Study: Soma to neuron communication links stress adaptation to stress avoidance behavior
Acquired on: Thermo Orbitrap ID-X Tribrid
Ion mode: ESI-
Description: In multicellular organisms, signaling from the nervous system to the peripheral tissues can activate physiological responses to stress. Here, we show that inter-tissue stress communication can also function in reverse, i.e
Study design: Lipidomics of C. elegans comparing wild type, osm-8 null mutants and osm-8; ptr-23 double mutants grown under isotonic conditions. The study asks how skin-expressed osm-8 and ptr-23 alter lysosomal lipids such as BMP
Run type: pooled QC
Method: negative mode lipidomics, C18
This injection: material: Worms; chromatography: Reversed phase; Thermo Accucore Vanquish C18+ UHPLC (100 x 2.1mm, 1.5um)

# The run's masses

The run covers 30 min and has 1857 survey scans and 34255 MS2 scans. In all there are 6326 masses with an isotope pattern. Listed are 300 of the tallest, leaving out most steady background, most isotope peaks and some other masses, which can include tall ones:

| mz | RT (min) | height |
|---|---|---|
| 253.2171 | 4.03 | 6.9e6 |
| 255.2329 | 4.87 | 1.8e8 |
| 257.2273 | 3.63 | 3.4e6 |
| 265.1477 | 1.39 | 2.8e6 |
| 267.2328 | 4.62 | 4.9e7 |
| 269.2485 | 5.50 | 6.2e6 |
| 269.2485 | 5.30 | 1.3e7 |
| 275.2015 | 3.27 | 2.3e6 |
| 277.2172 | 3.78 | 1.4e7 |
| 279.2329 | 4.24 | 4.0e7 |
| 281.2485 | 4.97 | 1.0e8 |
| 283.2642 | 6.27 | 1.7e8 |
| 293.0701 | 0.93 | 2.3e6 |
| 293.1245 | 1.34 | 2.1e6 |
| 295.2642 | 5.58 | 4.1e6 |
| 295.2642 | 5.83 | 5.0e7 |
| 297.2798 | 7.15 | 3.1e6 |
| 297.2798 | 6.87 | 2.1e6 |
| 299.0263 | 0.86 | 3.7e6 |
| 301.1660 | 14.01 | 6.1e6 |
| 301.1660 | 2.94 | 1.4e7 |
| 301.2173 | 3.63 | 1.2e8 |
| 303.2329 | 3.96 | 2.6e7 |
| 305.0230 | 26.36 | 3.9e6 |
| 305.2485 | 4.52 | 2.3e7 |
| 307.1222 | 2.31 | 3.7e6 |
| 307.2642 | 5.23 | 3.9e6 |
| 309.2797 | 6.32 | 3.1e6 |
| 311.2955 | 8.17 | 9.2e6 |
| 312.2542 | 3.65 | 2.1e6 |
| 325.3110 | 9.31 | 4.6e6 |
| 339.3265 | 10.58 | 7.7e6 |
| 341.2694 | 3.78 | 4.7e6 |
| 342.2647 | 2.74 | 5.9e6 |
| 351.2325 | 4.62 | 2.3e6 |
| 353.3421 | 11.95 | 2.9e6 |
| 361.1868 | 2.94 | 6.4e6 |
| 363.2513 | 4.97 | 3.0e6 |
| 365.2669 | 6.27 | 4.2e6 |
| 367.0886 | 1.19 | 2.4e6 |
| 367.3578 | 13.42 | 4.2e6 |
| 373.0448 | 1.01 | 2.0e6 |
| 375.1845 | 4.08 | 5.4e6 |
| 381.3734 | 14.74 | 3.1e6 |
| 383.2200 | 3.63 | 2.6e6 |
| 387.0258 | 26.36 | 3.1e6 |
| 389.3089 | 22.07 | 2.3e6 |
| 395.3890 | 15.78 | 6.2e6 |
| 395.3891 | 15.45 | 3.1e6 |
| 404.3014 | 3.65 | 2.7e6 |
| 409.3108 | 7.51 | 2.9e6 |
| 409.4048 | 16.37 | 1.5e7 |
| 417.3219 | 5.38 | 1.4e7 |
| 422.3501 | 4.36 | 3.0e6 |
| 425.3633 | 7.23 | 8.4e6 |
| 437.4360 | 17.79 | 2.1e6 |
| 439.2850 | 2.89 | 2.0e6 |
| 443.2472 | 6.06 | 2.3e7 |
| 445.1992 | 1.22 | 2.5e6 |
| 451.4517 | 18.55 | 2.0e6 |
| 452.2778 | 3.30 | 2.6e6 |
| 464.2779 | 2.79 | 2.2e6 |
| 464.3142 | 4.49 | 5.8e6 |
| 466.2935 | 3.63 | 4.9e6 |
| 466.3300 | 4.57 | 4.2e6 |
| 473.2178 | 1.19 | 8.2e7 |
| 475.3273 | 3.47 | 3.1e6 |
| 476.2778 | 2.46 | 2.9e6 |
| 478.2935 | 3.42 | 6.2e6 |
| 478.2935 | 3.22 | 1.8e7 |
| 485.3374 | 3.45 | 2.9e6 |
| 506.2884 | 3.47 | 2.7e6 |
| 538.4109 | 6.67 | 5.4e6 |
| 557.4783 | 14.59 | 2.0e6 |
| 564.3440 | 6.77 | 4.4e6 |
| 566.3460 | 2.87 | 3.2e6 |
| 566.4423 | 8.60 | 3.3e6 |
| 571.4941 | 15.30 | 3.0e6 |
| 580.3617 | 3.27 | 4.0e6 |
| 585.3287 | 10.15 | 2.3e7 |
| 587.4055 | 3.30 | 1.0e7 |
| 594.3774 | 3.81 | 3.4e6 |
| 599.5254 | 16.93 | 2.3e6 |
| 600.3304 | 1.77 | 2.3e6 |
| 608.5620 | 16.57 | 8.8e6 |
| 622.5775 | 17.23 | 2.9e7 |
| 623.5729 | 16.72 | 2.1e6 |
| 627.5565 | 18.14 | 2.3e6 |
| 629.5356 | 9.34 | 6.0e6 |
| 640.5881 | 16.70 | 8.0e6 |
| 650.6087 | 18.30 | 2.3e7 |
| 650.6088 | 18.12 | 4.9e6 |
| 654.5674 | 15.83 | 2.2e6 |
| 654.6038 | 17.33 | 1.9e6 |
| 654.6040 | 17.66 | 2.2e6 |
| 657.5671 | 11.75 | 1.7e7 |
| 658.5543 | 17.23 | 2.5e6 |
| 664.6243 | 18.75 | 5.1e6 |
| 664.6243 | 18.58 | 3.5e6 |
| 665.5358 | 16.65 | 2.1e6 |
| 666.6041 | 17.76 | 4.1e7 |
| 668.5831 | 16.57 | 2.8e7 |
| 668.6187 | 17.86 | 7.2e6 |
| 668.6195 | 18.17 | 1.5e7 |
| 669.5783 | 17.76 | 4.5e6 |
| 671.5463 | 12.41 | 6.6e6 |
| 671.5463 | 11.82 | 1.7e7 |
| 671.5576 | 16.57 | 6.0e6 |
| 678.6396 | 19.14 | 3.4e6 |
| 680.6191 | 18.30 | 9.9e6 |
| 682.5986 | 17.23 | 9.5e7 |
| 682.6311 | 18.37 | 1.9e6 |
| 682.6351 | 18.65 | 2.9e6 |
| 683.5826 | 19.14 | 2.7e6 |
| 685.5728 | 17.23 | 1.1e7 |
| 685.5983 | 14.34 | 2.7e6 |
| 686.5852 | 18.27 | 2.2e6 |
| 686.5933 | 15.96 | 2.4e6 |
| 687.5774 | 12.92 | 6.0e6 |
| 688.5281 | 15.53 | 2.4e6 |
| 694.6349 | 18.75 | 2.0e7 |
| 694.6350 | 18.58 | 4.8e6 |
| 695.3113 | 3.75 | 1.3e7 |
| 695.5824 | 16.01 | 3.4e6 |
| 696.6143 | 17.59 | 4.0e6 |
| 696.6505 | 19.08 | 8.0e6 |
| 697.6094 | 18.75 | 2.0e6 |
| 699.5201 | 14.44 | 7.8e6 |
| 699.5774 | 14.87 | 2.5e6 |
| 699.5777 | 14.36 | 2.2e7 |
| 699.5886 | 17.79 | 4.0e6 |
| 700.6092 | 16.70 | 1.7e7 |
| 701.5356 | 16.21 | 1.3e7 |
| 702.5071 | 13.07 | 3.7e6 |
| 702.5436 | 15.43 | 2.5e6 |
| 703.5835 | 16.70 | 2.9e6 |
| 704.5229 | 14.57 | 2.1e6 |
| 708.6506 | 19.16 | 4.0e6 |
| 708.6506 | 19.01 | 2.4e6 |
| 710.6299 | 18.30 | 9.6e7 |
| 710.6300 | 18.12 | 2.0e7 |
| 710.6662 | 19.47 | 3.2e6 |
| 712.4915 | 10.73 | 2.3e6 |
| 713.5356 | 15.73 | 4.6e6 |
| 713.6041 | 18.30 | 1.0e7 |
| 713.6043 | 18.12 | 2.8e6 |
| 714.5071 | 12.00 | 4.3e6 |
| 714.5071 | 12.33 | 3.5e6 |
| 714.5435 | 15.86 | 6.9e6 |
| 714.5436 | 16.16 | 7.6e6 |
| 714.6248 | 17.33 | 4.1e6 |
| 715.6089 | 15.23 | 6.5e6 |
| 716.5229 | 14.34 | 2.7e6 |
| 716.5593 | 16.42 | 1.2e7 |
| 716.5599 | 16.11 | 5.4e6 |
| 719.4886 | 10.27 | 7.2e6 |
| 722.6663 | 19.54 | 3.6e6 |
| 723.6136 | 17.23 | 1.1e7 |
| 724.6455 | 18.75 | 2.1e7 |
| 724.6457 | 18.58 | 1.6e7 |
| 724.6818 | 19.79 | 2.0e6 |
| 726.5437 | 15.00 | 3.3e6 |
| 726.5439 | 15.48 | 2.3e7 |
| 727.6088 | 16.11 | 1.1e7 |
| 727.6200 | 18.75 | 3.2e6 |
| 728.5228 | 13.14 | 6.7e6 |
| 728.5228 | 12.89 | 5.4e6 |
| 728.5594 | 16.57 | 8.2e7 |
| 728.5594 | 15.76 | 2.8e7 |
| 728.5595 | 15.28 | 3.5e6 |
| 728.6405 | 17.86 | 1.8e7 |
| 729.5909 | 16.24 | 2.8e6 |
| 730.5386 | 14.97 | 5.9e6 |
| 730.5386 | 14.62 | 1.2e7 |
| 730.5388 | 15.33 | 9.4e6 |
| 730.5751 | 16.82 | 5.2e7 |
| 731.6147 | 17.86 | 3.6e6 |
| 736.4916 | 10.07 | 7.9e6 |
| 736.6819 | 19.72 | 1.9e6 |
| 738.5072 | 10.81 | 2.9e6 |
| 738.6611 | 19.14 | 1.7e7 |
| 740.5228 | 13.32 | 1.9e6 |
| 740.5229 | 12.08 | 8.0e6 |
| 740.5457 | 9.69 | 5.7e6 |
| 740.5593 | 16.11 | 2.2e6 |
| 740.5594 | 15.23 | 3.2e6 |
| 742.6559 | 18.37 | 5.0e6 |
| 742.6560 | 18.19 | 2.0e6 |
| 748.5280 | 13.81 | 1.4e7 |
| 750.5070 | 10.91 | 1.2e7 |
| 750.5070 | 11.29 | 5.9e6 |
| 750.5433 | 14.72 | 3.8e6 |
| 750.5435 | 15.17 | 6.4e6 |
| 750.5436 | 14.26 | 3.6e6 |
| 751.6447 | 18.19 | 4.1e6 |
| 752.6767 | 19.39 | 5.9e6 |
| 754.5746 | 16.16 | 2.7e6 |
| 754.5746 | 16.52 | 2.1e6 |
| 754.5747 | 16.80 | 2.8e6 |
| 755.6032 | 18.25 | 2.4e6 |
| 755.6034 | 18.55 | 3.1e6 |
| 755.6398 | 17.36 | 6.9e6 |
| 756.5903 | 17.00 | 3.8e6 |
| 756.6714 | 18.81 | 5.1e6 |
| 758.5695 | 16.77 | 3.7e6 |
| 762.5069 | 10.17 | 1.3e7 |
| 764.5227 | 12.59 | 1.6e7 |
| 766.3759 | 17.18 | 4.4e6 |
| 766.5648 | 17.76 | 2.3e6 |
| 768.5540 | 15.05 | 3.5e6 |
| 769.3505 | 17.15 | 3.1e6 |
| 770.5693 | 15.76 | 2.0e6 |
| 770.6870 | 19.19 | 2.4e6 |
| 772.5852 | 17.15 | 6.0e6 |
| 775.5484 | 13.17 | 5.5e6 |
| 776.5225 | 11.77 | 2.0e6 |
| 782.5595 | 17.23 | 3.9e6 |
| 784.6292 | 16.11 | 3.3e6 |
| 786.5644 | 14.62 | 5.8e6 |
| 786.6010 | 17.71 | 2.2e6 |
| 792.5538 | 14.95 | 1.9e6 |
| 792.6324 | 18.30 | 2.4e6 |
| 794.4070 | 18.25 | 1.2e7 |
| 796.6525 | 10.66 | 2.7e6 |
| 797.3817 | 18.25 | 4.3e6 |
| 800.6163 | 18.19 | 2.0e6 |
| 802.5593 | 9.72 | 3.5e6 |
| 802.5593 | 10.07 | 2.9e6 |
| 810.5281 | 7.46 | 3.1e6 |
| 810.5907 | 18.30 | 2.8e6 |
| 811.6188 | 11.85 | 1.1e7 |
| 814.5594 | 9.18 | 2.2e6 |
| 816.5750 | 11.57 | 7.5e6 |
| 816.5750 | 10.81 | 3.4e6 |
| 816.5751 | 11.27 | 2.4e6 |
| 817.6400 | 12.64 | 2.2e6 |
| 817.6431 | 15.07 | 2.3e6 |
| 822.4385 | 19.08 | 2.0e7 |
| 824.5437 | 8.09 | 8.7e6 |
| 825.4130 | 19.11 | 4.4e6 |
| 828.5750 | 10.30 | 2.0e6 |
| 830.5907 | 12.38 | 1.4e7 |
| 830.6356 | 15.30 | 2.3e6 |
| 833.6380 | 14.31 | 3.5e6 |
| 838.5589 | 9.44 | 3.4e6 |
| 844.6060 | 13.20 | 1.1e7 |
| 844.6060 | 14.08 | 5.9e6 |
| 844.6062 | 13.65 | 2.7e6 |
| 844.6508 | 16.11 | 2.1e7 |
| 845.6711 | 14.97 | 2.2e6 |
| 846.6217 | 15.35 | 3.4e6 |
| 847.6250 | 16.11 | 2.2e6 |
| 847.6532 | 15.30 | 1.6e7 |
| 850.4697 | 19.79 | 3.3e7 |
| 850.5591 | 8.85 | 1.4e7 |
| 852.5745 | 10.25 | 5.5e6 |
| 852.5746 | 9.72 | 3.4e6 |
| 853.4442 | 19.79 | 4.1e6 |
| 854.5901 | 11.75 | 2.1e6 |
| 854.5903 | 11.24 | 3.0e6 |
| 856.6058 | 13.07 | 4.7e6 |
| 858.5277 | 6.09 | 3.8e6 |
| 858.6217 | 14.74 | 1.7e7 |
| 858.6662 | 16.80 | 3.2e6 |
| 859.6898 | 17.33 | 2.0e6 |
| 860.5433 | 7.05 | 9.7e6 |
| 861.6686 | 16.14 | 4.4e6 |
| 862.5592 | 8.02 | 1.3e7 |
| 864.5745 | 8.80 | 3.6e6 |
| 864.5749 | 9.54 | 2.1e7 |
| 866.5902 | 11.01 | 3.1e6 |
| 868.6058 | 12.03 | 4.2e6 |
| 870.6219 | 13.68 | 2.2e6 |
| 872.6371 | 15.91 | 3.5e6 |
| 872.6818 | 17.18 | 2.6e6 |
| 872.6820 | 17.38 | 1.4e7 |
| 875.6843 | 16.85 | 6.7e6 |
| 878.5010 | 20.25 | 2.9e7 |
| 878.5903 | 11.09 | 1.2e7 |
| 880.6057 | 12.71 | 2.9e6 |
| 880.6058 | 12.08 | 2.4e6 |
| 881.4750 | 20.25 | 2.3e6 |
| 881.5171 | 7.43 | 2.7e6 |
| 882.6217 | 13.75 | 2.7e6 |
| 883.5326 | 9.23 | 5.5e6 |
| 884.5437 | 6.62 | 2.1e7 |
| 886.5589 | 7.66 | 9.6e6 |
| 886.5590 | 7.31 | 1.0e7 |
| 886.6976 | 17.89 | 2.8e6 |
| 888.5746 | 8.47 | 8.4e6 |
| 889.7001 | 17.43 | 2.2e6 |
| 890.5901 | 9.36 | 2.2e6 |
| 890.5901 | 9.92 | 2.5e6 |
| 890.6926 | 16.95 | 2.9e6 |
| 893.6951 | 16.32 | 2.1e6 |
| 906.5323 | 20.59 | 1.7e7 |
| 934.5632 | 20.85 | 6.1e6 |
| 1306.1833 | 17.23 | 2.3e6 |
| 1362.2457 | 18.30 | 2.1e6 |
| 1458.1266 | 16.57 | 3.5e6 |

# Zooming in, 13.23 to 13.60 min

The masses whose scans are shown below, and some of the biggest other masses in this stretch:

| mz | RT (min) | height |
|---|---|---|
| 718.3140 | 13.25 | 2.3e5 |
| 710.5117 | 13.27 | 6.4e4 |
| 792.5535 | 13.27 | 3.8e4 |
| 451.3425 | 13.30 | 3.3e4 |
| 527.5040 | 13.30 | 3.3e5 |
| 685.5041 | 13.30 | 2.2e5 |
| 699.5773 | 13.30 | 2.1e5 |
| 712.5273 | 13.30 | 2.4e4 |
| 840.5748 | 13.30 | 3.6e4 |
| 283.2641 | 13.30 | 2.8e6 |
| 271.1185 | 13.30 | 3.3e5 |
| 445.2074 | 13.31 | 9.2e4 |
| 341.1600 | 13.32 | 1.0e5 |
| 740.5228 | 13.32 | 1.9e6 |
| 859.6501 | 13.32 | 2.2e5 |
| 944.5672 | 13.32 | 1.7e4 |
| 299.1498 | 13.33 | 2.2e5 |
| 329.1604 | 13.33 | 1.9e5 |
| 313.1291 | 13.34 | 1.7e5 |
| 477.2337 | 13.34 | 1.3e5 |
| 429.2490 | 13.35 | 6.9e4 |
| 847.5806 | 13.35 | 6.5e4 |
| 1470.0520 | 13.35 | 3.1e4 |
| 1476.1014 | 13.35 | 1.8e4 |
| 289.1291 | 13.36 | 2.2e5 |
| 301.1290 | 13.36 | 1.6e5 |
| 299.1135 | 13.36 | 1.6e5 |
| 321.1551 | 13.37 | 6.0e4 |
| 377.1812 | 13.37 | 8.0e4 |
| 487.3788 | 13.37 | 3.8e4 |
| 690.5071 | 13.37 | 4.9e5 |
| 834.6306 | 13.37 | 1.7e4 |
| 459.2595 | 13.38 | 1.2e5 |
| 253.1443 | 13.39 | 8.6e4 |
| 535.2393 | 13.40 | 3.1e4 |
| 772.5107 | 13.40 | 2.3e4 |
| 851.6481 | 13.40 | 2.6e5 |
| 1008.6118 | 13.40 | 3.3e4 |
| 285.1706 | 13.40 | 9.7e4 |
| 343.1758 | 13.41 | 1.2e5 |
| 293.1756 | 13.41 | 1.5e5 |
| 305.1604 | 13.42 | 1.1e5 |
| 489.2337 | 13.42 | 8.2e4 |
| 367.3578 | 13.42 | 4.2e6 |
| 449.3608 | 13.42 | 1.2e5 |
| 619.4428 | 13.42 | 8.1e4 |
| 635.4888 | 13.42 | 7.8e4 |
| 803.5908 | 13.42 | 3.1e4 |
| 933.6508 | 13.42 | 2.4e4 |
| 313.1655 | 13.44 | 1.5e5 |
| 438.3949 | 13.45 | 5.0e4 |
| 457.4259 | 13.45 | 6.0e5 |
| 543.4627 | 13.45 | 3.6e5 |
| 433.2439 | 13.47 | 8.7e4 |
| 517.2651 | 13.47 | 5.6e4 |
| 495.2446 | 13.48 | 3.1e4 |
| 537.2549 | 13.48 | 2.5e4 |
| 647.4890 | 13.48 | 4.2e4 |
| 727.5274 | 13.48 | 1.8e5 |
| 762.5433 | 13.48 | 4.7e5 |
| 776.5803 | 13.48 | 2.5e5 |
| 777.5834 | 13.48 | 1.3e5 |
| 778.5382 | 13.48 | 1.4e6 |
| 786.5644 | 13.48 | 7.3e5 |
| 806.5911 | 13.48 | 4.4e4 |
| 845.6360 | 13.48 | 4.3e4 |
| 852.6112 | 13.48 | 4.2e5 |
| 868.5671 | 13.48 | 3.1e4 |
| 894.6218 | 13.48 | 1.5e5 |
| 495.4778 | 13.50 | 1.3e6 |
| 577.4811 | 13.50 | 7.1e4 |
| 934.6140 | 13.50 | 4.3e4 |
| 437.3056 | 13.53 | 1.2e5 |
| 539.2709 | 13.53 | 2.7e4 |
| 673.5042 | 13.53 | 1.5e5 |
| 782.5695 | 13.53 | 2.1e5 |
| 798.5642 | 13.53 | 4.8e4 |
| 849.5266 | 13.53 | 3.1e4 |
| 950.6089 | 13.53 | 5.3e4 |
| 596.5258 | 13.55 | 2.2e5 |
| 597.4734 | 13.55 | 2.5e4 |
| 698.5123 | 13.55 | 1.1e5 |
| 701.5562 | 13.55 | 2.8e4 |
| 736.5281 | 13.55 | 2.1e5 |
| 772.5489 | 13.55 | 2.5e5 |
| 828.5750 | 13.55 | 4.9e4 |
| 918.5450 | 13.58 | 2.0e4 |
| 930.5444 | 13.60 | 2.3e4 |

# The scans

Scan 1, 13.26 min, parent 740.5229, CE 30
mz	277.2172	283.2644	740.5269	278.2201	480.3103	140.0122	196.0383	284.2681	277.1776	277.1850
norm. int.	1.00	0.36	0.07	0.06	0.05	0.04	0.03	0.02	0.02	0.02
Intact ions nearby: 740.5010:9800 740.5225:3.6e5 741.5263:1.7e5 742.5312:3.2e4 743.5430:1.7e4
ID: [M-H]- of PE 18:0_18:3, C41H76NO8P (rule-based lipid annotation).
Annotated peaks:
  740.5269: C41H75NO8P- precursor
  480.3103: C23H47NO7P-
  283.2644: C18H35O2-
  277.2172: C18H29O2-
  140.0122: C2H7NO4P-

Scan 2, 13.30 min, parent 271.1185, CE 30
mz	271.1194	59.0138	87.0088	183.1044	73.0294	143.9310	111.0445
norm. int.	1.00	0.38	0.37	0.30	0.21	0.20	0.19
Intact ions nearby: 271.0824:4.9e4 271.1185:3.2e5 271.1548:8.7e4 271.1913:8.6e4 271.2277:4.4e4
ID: Tentative composition C13H19O6-. Confidence 0.62.
Annotated peaks:
  271.1194: C13H19O6- precursor
  111.0445: C6H7O2-
  87.0088: C3H3O3-
  73.0294: C3H5O2-
  59.0138: C2H3O2-

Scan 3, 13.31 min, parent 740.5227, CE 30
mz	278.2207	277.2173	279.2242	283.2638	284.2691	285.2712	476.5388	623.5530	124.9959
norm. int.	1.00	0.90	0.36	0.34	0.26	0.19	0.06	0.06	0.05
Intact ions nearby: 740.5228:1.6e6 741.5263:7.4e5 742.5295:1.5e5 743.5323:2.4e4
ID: Ion formula C41H75NO8P-; adduct and structure open. Confidence 1.00. Likely class: Glycerophospholipids.
Annotated peaks:
  283.2638: C18H35O2-
  277.2173: C18H29O2-

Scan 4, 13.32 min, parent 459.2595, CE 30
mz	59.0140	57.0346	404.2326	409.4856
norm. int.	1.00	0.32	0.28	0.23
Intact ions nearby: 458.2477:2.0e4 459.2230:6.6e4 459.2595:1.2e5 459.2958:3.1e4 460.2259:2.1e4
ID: Tentative composition C23H39O9-. This scan alone may not settle the call. Confidence 0.88. The spectrum may be mixed.
Annotated peaks:
  59.0140: C2H3O2-
  57.0346: C3H5O-

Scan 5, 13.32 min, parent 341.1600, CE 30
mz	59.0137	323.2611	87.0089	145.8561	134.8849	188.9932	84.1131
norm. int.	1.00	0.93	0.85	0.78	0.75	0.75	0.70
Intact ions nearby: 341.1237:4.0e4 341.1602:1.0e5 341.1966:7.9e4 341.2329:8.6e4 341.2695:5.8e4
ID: Tentative composition C17H25O7-. This scan alone may not settle the call. The spectrum may be mixed.

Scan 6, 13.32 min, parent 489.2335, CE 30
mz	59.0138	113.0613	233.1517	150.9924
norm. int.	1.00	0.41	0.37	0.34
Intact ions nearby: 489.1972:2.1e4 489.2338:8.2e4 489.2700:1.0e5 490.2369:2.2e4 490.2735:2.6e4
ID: Tentative composition C23H37O11-. Confidence 0.85. The spectrum may be mixed.
Annotated peaks:
  113.0613: C6H9O2-
  59.0138: C2H3O2-

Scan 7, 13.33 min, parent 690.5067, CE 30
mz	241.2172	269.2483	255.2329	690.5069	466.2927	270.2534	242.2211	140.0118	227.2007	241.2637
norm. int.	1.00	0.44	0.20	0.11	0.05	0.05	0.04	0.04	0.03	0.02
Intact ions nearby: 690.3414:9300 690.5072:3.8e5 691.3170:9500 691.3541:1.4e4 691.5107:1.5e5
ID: phosphatidylethanolamine; PE 32:0; C37H74NO8P; [M-H]-.
Annotated peaks:
  690.5069: C37H73NO8P- precursor
  466.2927: C22H45NO7P-
  269.2483: C17H33O2-
  255.2329: C16H31O2-
  241.2172: C15H29O2-

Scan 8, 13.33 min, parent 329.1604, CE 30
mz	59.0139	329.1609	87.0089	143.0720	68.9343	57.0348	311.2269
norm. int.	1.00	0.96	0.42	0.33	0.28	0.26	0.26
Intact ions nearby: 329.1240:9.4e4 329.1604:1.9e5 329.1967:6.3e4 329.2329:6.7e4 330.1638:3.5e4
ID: Tentative composition C16H25O7-. This scan alone may not settle the call. Confidence 0.87. The spectrum may be mixed.
Annotated peaks:
  329.1609: C16H25O7- precursor
  143.0720: C7H11O3-
  87.0089: C3H3O3-
  59.0139: C2H3O2-
  57.0348: C3H5O-

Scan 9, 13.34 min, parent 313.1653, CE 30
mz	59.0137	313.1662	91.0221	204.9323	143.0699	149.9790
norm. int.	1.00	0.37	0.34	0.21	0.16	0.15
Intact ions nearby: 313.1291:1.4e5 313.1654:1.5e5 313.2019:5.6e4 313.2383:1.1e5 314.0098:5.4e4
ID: Tentative composition C16H25O6-. Confidence 0.72. The spectrum may be mixed.
Annotated peaks:
  313.1662: C16H25O6- precursor
  59.0137: C2H3O2-

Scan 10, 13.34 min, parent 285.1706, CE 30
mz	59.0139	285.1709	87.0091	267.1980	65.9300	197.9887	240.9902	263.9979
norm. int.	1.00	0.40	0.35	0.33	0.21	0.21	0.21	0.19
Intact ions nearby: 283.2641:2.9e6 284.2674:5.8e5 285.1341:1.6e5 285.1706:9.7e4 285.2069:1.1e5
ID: Tentative composition C15H25O5-. This scan alone may not settle the call. Confidence 0.90. The spectrum may be mixed.
Annotated peaks:
  285.1709: C15H25O5- precursor
  87.0091: C3H3O3-
  59.0139: C2H3O2-

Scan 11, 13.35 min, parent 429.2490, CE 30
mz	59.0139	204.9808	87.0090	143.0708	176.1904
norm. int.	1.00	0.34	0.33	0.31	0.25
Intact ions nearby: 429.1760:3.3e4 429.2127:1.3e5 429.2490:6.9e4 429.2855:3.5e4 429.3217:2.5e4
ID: Tentative composition C22H37O8-. Confidence 0.79. The spectrum may be mixed.
Annotated peaks:
  143.0708: C7H11O3-
  87.0090: C3H3O3-
  59.0139: C2H3O2-

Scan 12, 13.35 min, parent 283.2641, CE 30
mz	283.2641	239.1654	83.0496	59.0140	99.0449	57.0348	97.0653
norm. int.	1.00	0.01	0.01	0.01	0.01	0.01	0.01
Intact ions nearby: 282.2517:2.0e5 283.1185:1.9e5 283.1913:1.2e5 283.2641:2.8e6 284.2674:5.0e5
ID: Likely formula C18H36O2 ([M-H]-, ion C18H35O2-). Confidence 0.87.
Annotated peaks:
  283.2641: C18H35O2- precursor
  99.0449: C5H7O2-
  97.0653: C6H9O-
  83.0496: C5H7O-
  59.0140: C2H3O2-
  57.0348: C3H5O-

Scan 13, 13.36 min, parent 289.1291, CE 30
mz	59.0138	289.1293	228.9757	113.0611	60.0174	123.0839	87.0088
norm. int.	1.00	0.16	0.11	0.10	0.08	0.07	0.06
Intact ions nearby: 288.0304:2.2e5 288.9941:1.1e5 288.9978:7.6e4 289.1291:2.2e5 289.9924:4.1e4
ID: Tentative composition C13H21O7-. Confidence 0.80. The spectrum may be mixed.
Annotated peaks:
  289.1293: C13H21O7- precursor
  113.0611: C6H9O2-
  87.0088: C3H3O3-
  59.0138: C2H3O2-

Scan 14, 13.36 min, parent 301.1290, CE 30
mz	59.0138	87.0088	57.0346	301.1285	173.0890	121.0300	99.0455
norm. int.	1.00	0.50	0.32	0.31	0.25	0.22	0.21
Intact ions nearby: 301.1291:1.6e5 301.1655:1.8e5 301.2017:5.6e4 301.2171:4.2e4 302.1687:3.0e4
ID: Tentative composition C14H21O7-. Confidence 0.62. The spectrum may be mixed.
Annotated peaks:
  301.1285: C14H21O7- precursor
  121.0300: C7H5O2-
  99.0455: C5H7O2-
  87.0088: C3H3O3-
  59.0138: C2H3O2-
  57.0346: C3H5O-

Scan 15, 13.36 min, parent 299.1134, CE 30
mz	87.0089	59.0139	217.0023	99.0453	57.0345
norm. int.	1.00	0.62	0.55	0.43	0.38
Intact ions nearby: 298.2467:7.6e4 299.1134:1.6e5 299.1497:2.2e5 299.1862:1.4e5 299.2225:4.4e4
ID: Ion formula C14H19O7-; adduct and structure open. Confidence 0.93.
Annotated peaks:
  99.0453: C5H7O2-
  87.0089: C3H3O3-
  59.0139: C2H3O2-
  57.0345: C3H5O-

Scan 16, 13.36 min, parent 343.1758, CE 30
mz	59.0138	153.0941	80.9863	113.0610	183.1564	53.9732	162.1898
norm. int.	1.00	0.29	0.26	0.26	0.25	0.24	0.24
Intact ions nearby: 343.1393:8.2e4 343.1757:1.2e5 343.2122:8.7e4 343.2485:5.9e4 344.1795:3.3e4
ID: Tentative composition C17H27O7-. The spectrum may be mixed.

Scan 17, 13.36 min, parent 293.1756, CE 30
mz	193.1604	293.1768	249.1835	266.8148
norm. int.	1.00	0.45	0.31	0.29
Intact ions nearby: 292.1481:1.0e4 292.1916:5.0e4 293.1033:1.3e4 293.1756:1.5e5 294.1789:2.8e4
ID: Likely formula C17H26O4 ([M-H]-, ion C17H25O4-). Confidence 0.86.
Annotated peaks:
  293.1768: C17H25O4- precursor
  193.1604: C13H21O-

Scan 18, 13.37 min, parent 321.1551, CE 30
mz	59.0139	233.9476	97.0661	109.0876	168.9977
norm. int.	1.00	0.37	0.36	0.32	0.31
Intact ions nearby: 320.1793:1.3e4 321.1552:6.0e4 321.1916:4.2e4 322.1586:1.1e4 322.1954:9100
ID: Tentative composition C14H25O8-. Confidence 0.89.
Annotated peaks:
  97.0661: C6H9O-
  59.0139: C2H3O2-

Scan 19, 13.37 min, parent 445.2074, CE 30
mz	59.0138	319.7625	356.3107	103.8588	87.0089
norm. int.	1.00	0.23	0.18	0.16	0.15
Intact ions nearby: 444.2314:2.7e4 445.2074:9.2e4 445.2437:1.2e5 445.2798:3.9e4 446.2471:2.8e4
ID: Tentative composition C21H33O10-. This scan alone may not settle the call. Confidence 0.80. The spectrum may be mixed.
Annotated peaks:
  87.0089: C3H3O3-
  59.0138: C2H3O2-

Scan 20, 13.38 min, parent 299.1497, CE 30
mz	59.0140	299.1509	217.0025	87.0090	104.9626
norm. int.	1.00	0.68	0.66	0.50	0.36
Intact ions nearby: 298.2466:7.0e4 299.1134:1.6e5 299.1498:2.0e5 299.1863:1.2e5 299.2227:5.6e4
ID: Tentative composition C15H23O6-. This scan alone may not settle the call. Confidence 0.85. The spectrum may be mixed.
Annotated peaks:
  299.1509: C15H23O6- precursor
  87.0090: C3H3O3-
  59.0140: C2H3O2-

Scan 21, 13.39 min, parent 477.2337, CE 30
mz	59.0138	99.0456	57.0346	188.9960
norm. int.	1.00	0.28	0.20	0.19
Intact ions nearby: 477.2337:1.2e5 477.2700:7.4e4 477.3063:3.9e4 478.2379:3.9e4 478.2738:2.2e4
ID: Tentative composition C22H37O11-. Confidence 0.90. The spectrum may be mixed.
Annotated peaks:
  99.0456: C5H7O2-
  59.0138: C2H3O2-
  57.0346: C3H5O-

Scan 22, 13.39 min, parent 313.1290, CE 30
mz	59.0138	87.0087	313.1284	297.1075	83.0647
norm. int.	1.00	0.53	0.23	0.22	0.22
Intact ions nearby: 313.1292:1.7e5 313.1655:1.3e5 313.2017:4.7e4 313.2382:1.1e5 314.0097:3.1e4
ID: Tentative composition C15H21O7-. Confidence 0.85. The spectrum may be mixed.
Annotated peaks:
  313.1284: C15H21O7- precursor
  87.0087: C3H3O3-
  59.0138: C2H3O2-

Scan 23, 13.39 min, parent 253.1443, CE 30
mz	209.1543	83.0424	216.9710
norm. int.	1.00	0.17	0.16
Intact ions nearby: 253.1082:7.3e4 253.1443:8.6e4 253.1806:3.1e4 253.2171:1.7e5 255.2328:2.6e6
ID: Likely formula C14H22O4 ([M-H]-, ion C14H21O4-). Confidence 0.85. The spectrum may be mixed.
Candidates for C14H22O4 [M-H]-, with the chance of each:
  0.26 C=C1C(=O)OC(CCCCCCCC)C1C(=O)O
  0.04 4-methyl-2-octyl-5-oxo-2H-furan-3-carboxylic acid, CCCCCCCCC1OC(=O)C(C)=C1C(=O)O
  0.70 something else
Annotated peaks:
  209.1543: C13H21O2-

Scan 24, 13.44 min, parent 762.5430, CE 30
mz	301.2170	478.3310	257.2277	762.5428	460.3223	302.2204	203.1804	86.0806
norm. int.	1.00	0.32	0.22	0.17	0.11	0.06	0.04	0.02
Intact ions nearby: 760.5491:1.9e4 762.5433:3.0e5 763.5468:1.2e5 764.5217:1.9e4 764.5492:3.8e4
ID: Likely formula C44H78NO7P ([M-H]-, ion C44H77NO7P-). Confidence 0.99. Likely class: Glycerophospholipids.
Annotated peaks:
  762.5428: C44H77NO7P- precursor
  478.3310: C24H49NO6P-
  301.2170: C20H29O2-
  257.2277: C19H29-

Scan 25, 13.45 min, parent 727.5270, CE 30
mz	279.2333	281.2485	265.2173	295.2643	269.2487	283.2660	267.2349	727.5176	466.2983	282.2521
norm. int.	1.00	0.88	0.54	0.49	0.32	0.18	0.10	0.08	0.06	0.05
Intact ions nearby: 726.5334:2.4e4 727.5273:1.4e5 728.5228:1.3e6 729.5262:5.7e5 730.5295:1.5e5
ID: Likely formula C41H77O8P ([M-H]-, ion C41H76O8P-). Confidence 0.95. Likely class: Glycerophospholipids.
Candidates for C41H77O8P [M-H]-, with the chance of each:
  0.10 CCCCCC=CCC=CCCCCCCCCCC(=O)OC(COC(=O)CCCCCCCCCCCCCCCC)COP(=O)(O)OC
  0.08 CCCCCCCCC=CCCCCCCCC(=O)OCC(COP(=O)(O)OC)OC(=O)CCCCCCCC=CCCCCCCCCC
  0.06 CCCCC=CCC=CCCCCCCCC(=O)OC(COC(=O)CCCCCCCCCCCCCCCCCC)COP(=O)(O)OCC
  0.04 CCCCC=CCC=CCCCCCCCC(=O)OC(COC(=O)CCCCCCCCCCCCCCCCCCC)COP(=O)(O)OC
  0.72 something else
Annotated peaks:
  295.2643: C19H35O2-
  281.2485: C18H33O2-
  279.2333: C18H31O2-
  269.2487: C17H33O2-
  265.2173: C17H29O2-

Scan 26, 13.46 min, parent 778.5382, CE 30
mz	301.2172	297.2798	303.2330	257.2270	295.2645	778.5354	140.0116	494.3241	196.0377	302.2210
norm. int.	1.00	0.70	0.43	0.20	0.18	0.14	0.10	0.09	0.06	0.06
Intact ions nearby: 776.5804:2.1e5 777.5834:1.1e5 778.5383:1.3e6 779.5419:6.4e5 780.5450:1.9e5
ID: Level 3: PE 19:0_20:5 | C44H78NO8P | [M-H]-.
Annotated peaks:
  778.5354: C44H77NO8P- precursor
  494.3241: C24H49NO7P-
  303.2330: C20H31O2-
  301.2172: C20H29O2-
  297.2798: C19H37O2-
  295.2645: C19H35O2-
  257.2270: C19H29-
  196.0377: C5H11NO5P-
  140.0116: C2H7NO4P-

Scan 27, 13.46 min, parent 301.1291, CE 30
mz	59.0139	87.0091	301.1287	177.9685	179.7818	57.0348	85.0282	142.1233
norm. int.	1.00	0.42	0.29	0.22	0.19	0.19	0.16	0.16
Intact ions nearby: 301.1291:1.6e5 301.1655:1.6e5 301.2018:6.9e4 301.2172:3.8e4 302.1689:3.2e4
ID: Ion formula C14H21O7-; adduct and structure open. This scan alone may not settle the call. Confidence 0.97. The spectrum may be mixed.
Annotated peaks:
  301.1287: C14H21O7- precursor
  87.0091: C3H3O3-
  59.0139: C2H3O2-
  57.0348: C3H5O-

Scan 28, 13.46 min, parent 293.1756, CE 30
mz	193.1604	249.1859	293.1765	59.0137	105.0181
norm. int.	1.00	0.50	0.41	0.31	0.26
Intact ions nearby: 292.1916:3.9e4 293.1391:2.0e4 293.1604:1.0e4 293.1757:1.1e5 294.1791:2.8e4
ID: Likely formula C17H26O4 ([M-H]-, ion C17H25O4-). Confidence 0.88.
Annotated peaks:
  293.1765: C17H25O4- precursor
  249.1859: C16H25O2-
  193.1604: C13H21O-
  59.0137: C2H3O2-

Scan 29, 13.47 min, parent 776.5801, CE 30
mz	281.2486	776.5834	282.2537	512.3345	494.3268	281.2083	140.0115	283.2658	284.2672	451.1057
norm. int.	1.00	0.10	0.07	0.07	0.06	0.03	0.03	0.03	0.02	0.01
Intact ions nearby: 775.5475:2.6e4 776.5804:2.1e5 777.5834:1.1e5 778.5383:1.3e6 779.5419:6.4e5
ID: Likely formula C42H84NO9P ([M-H]-, ion C42H83NO9P-). Confidence 0.75. Likely class: Glycerophospholipids.
Annotated peaks:
  776.5834: C42H83NO9P- precursor
  512.3345: C24H51NO8P-
  281.2486: C18H33O2-

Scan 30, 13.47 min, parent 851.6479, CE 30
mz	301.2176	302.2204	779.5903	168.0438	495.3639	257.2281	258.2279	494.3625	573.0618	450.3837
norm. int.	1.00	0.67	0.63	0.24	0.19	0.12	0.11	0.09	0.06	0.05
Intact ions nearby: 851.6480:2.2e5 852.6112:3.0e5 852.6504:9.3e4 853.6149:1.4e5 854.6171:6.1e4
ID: Likely formula C43H89N2O8P ([M+CH3COO]-, ion C45H92N2O10P-). Confidence 0.88. Likely class: Sphingolipids. This scan alone may not settle the call.
Annotated peaks:
  779.5903: C41H84N2O9P-
  494.3625: C25H53NO6P-
  301.2176: C20H29O2-
  257.2281: C19H29-
  168.0438: C4H11NO4P-

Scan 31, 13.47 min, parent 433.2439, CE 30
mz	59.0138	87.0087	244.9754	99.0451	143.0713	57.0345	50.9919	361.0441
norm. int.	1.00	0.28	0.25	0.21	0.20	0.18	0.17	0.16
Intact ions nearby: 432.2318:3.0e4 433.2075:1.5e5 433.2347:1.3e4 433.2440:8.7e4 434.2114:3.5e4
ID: Tentative composition C21H37O9-. Confidence 0.62. The spectrum may be mixed.
Annotated peaks:
  143.0713: C7H11O3-
  99.0451: C5H7O2-
  87.0087: C3H3O3-
  59.0138: C2H3O2-
  57.0345: C3H5O-

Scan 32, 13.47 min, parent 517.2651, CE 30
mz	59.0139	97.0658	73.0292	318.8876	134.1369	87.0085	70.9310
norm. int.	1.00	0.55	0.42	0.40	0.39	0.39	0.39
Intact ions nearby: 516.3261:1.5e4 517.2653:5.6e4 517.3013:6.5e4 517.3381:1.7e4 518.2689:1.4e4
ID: Tentative composition C25H41O11-. This ion alone may not settle the call. Confidence 0.77. The spectrum may be mixed.
Annotated peaks:
  97.0658: C6H9O-
  87.0085: C3H3O3-
  73.0292: C3H5O2-
  59.0139: C2H3O2-

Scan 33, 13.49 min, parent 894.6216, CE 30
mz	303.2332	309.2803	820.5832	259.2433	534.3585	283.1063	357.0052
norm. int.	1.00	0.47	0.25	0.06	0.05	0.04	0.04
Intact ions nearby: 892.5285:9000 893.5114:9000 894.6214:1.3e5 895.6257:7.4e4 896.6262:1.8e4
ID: [M+CH3COO]- of PC 20:1_20:4, C48H86NO8P (rule-based lipid annotation).
Annotated peaks:
  309.2803: C20H37O2-
  303.2332: C20H31O2-
  259.2433: C19H31-

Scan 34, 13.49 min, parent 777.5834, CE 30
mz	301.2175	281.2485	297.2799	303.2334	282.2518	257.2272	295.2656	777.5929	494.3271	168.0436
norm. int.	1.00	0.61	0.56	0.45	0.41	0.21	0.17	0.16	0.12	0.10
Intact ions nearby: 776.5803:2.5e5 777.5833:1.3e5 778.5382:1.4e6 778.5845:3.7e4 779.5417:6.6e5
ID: Likely formula C42H84NO9P ([M-H]-, ion C42H83NO9P-). Confidence 0.70. Likely class: Glycerophospholipids. What was isolated is the M+1 isotope of that ion.

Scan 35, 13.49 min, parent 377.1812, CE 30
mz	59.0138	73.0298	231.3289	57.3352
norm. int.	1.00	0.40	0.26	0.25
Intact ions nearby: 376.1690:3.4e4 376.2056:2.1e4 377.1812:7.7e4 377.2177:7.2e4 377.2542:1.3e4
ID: Tentative composition C17H29O9-. This scan alone may not settle the call. Confidence 0.82. The spectrum may be mixed.
Annotated peaks:
  73.0298: C3H5O2-
  59.0138: C2H3O2-

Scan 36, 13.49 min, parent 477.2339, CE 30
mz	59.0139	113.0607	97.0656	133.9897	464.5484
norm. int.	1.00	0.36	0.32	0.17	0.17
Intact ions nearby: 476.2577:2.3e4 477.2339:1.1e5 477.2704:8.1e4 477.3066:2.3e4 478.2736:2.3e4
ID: Tentative composition C22H37O11-. This scan alone may not settle the call. Confidence 0.84. The spectrum may be mixed.
Annotated peaks:
  113.0607: C6H9O2-
  97.0656: C6H9O-
  59.0139: C2H3O2-

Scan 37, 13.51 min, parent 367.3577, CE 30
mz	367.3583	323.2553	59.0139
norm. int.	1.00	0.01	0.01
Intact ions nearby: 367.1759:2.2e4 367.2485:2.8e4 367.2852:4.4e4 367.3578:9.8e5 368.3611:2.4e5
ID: Tentative composition C24H47O2-. This scan alone may not settle the call.

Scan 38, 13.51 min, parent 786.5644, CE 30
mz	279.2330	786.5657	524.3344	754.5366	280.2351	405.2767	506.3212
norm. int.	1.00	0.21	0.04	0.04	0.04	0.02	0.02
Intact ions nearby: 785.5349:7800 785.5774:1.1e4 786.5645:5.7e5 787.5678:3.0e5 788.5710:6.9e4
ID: Likely formula C43H82NO9P ([M-H]-, ion C43H81NO9P-). Confidence 0.72. Likely class: Glycerophospholipids.
Annotated peaks:
  786.5657: C43H81NO9P- precursor
  524.3344: C25H51NO8P-
  279.2330: C18H31O2-

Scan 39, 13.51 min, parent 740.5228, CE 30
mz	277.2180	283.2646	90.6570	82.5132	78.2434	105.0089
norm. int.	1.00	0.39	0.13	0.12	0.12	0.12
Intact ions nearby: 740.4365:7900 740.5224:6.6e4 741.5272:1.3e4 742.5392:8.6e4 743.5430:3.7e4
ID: Probably PE 36:3, C41H76NO8P, as [M-H]-. Confidence 0.72.
Annotated peaks:
  283.2646: C18H35O2-
  277.2180: C18H29O2-

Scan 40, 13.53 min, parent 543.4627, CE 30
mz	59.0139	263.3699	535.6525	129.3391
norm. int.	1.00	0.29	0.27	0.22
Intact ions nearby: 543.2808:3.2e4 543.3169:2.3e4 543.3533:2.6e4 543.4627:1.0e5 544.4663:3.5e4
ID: Tentative composition C32H63O6-. This scan alone may not settle the call. Confidence 0.88. The spectrum may be mixed.
Annotated peaks:
  59.0139: C2H3O2-

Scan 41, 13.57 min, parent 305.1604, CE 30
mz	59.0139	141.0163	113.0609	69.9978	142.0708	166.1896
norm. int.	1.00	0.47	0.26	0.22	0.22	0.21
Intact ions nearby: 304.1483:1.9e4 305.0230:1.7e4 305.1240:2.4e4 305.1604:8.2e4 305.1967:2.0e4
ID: Ion formula C14H25O7-; adduct and structure open. This scan alone may not settle the call. Confidence 0.95.
Annotated peaks:
  113.0609: C6H9O2-
  59.0139: C2H3O2-

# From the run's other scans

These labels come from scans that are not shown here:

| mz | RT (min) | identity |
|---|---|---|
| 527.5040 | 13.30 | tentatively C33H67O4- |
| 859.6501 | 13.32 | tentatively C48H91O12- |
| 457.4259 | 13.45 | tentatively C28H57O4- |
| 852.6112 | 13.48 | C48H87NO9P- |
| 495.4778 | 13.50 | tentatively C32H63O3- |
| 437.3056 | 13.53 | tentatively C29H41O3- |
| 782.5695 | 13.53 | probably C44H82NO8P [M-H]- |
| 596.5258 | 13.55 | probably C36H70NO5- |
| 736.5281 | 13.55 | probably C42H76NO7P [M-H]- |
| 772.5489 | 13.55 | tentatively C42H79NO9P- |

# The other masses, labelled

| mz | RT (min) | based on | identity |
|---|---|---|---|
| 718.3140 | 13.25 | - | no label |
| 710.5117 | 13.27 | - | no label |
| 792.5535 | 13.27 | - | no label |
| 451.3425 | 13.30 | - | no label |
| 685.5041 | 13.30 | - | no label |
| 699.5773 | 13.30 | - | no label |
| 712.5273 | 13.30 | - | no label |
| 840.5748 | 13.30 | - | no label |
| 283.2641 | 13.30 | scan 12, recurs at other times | probably C18H36O2 [M-H]- (perhaps background, or a peak's tail) |
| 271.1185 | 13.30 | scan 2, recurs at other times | tentatively C13H19O6- (perhaps background, or a peak's tail) |
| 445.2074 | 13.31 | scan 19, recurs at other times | tentatively C21H33O10- (the spectrum may be mixed) (perhaps background, or a peak's tail) |
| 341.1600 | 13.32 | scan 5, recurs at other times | tentatively C17H25O7- (the spectrum may be mixed) (perhaps background, or a peak's tail) |
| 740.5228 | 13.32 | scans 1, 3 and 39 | PE 18:0_18:3, C41H76NO8P [M-H]- |
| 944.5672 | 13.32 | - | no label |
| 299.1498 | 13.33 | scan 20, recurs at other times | tentatively C15H23O6- (the spectrum may be mixed) (perhaps background, or a peak's tail) |
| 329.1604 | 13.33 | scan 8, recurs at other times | tentatively C16H25O7- (the spectrum may be mixed) (perhaps background, or a peak's tail) |
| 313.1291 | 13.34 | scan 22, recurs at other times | tentatively C15H21O7- (the spectrum may be mixed) (perhaps background, or a peak's tail) |
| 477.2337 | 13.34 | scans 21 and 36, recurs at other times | tentatively C22H37O11- (the spectrum may be mixed) (perhaps background, or a peak's tail) |
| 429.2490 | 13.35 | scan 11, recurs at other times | tentatively C22H37O8- (the spectrum may be mixed) (perhaps background, or a peak's tail) |
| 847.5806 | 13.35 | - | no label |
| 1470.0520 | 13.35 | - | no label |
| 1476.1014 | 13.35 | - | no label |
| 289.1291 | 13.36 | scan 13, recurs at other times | tentatively C13H21O7- (the spectrum may be mixed) (perhaps background, or a peak's tail) |
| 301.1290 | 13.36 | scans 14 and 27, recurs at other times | tentatively C14H21O7- (the spectrum may be mixed) (perhaps background, or a peak's tail) |
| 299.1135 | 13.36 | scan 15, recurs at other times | C14H19O7- (perhaps background, or a peak's tail) |
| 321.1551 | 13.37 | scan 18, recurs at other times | tentatively C14H25O8- (perhaps background, or a peak's tail) |
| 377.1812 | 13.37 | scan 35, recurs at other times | tentatively C17H29O9- (the spectrum may be mixed) (perhaps background, or a peak's tail) |
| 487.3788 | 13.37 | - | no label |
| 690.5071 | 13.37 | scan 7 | PE 32:0, C37H74NO8P [M-H]- |
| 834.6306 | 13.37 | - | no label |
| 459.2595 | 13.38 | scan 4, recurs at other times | tentatively C23H39O9- (the spectrum may be mixed) (perhaps background, or a peak's tail) |
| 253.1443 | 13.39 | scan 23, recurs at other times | probably C14H22O4 [M-H]- (the spectrum may be mixed) (perhaps background, or a peak's tail) |
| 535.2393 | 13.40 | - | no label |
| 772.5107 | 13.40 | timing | probably [M-H+CH3COONa]- of the molecule that gives 690.5071 (PE 32:0) |
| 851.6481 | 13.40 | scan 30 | probably C43H89N2O8P [M+CH3COO]- |
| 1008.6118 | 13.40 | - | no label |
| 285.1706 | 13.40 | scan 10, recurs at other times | tentatively C15H25O5- (the spectrum may be mixed) (perhaps background, or a peak's tail) |
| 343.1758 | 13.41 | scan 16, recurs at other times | tentatively C17H27O7- (the spectrum may be mixed) (perhaps background, or a peak's tail) |
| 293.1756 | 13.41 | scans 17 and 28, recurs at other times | probably C17H26O4 [M-H]- (perhaps background, or a peak's tail) |
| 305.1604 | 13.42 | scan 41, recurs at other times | probably C14H25O7- (perhaps background, or a peak's tail) |
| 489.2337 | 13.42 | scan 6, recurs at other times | tentatively C23H37O11- (the spectrum may be mixed) (perhaps background, or a peak's tail) |
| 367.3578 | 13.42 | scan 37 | tentatively C24H47O2- |
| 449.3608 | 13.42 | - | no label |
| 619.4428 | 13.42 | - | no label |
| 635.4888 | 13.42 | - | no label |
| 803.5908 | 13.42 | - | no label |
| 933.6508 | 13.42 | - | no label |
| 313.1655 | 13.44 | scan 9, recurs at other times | tentatively C16H25O6- (the spectrum may be mixed) (perhaps background, or a peak's tail) |
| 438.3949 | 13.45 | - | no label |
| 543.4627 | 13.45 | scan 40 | tentatively C32H63O6- (the spectrum may be mixed) |
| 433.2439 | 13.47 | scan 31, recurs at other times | tentatively C21H37O9- (the spectrum may be mixed) (perhaps background, or a peak's tail) |
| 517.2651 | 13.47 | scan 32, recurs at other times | tentatively C25H41O11- (the spectrum may be mixed) (perhaps background, or a peak's tail) |
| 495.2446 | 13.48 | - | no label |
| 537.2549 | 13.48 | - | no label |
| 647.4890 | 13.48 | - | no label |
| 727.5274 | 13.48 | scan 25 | probably C41H77O8P [M-H]- |
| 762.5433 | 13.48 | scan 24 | probably C44H78NO7P [M-H]- |
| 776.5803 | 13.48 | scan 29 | probably C42H84NO9P [M-H]- |
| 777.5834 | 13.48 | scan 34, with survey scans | probably an isotope peak of 776.5803 |
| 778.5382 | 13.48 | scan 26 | PE 19:0_20:5, C44H78NO8P [M-H]- |
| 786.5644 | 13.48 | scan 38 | probably C43H82NO9P [M-H]- |
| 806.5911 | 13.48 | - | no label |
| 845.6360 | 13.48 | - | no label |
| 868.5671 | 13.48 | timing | probably [M-H+CH3COONa]- of the molecule that gives 786.5644 (C43H82NO9P) |
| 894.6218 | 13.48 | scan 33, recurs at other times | PC 20:1_20:4, C48H86NO8P [M+CH3COO]- (perhaps background, or a peak's tail) |
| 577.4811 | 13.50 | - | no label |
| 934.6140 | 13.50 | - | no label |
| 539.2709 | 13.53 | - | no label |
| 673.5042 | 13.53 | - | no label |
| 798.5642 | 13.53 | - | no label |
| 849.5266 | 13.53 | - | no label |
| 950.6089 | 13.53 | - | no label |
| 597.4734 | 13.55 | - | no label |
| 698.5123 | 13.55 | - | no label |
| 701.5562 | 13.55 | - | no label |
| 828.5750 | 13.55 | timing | probably [M+HCOO]- of the molecule that gives 782.5695 (C44H82NO8P) |
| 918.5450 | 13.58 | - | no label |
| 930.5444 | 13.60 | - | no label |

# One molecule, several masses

- At 13.37 min, 2 masses probably come from one molecule, PE 32:0 (C37H74NO8P): 690.5071 [M-H]- and 772.5107 [M-H+CH3COONa]-.
- At 13.48 min, 2 masses probably come from one molecule, C43H82NO9P: 786.5644 [M-H]- and 868.5671 [M-H+CH3COONa]-.
- At 13.53 min, 2 masses probably come from one molecule, C44H82NO8P: 782.5695 [M-H]- and 828.5750 [M+HCOO]-.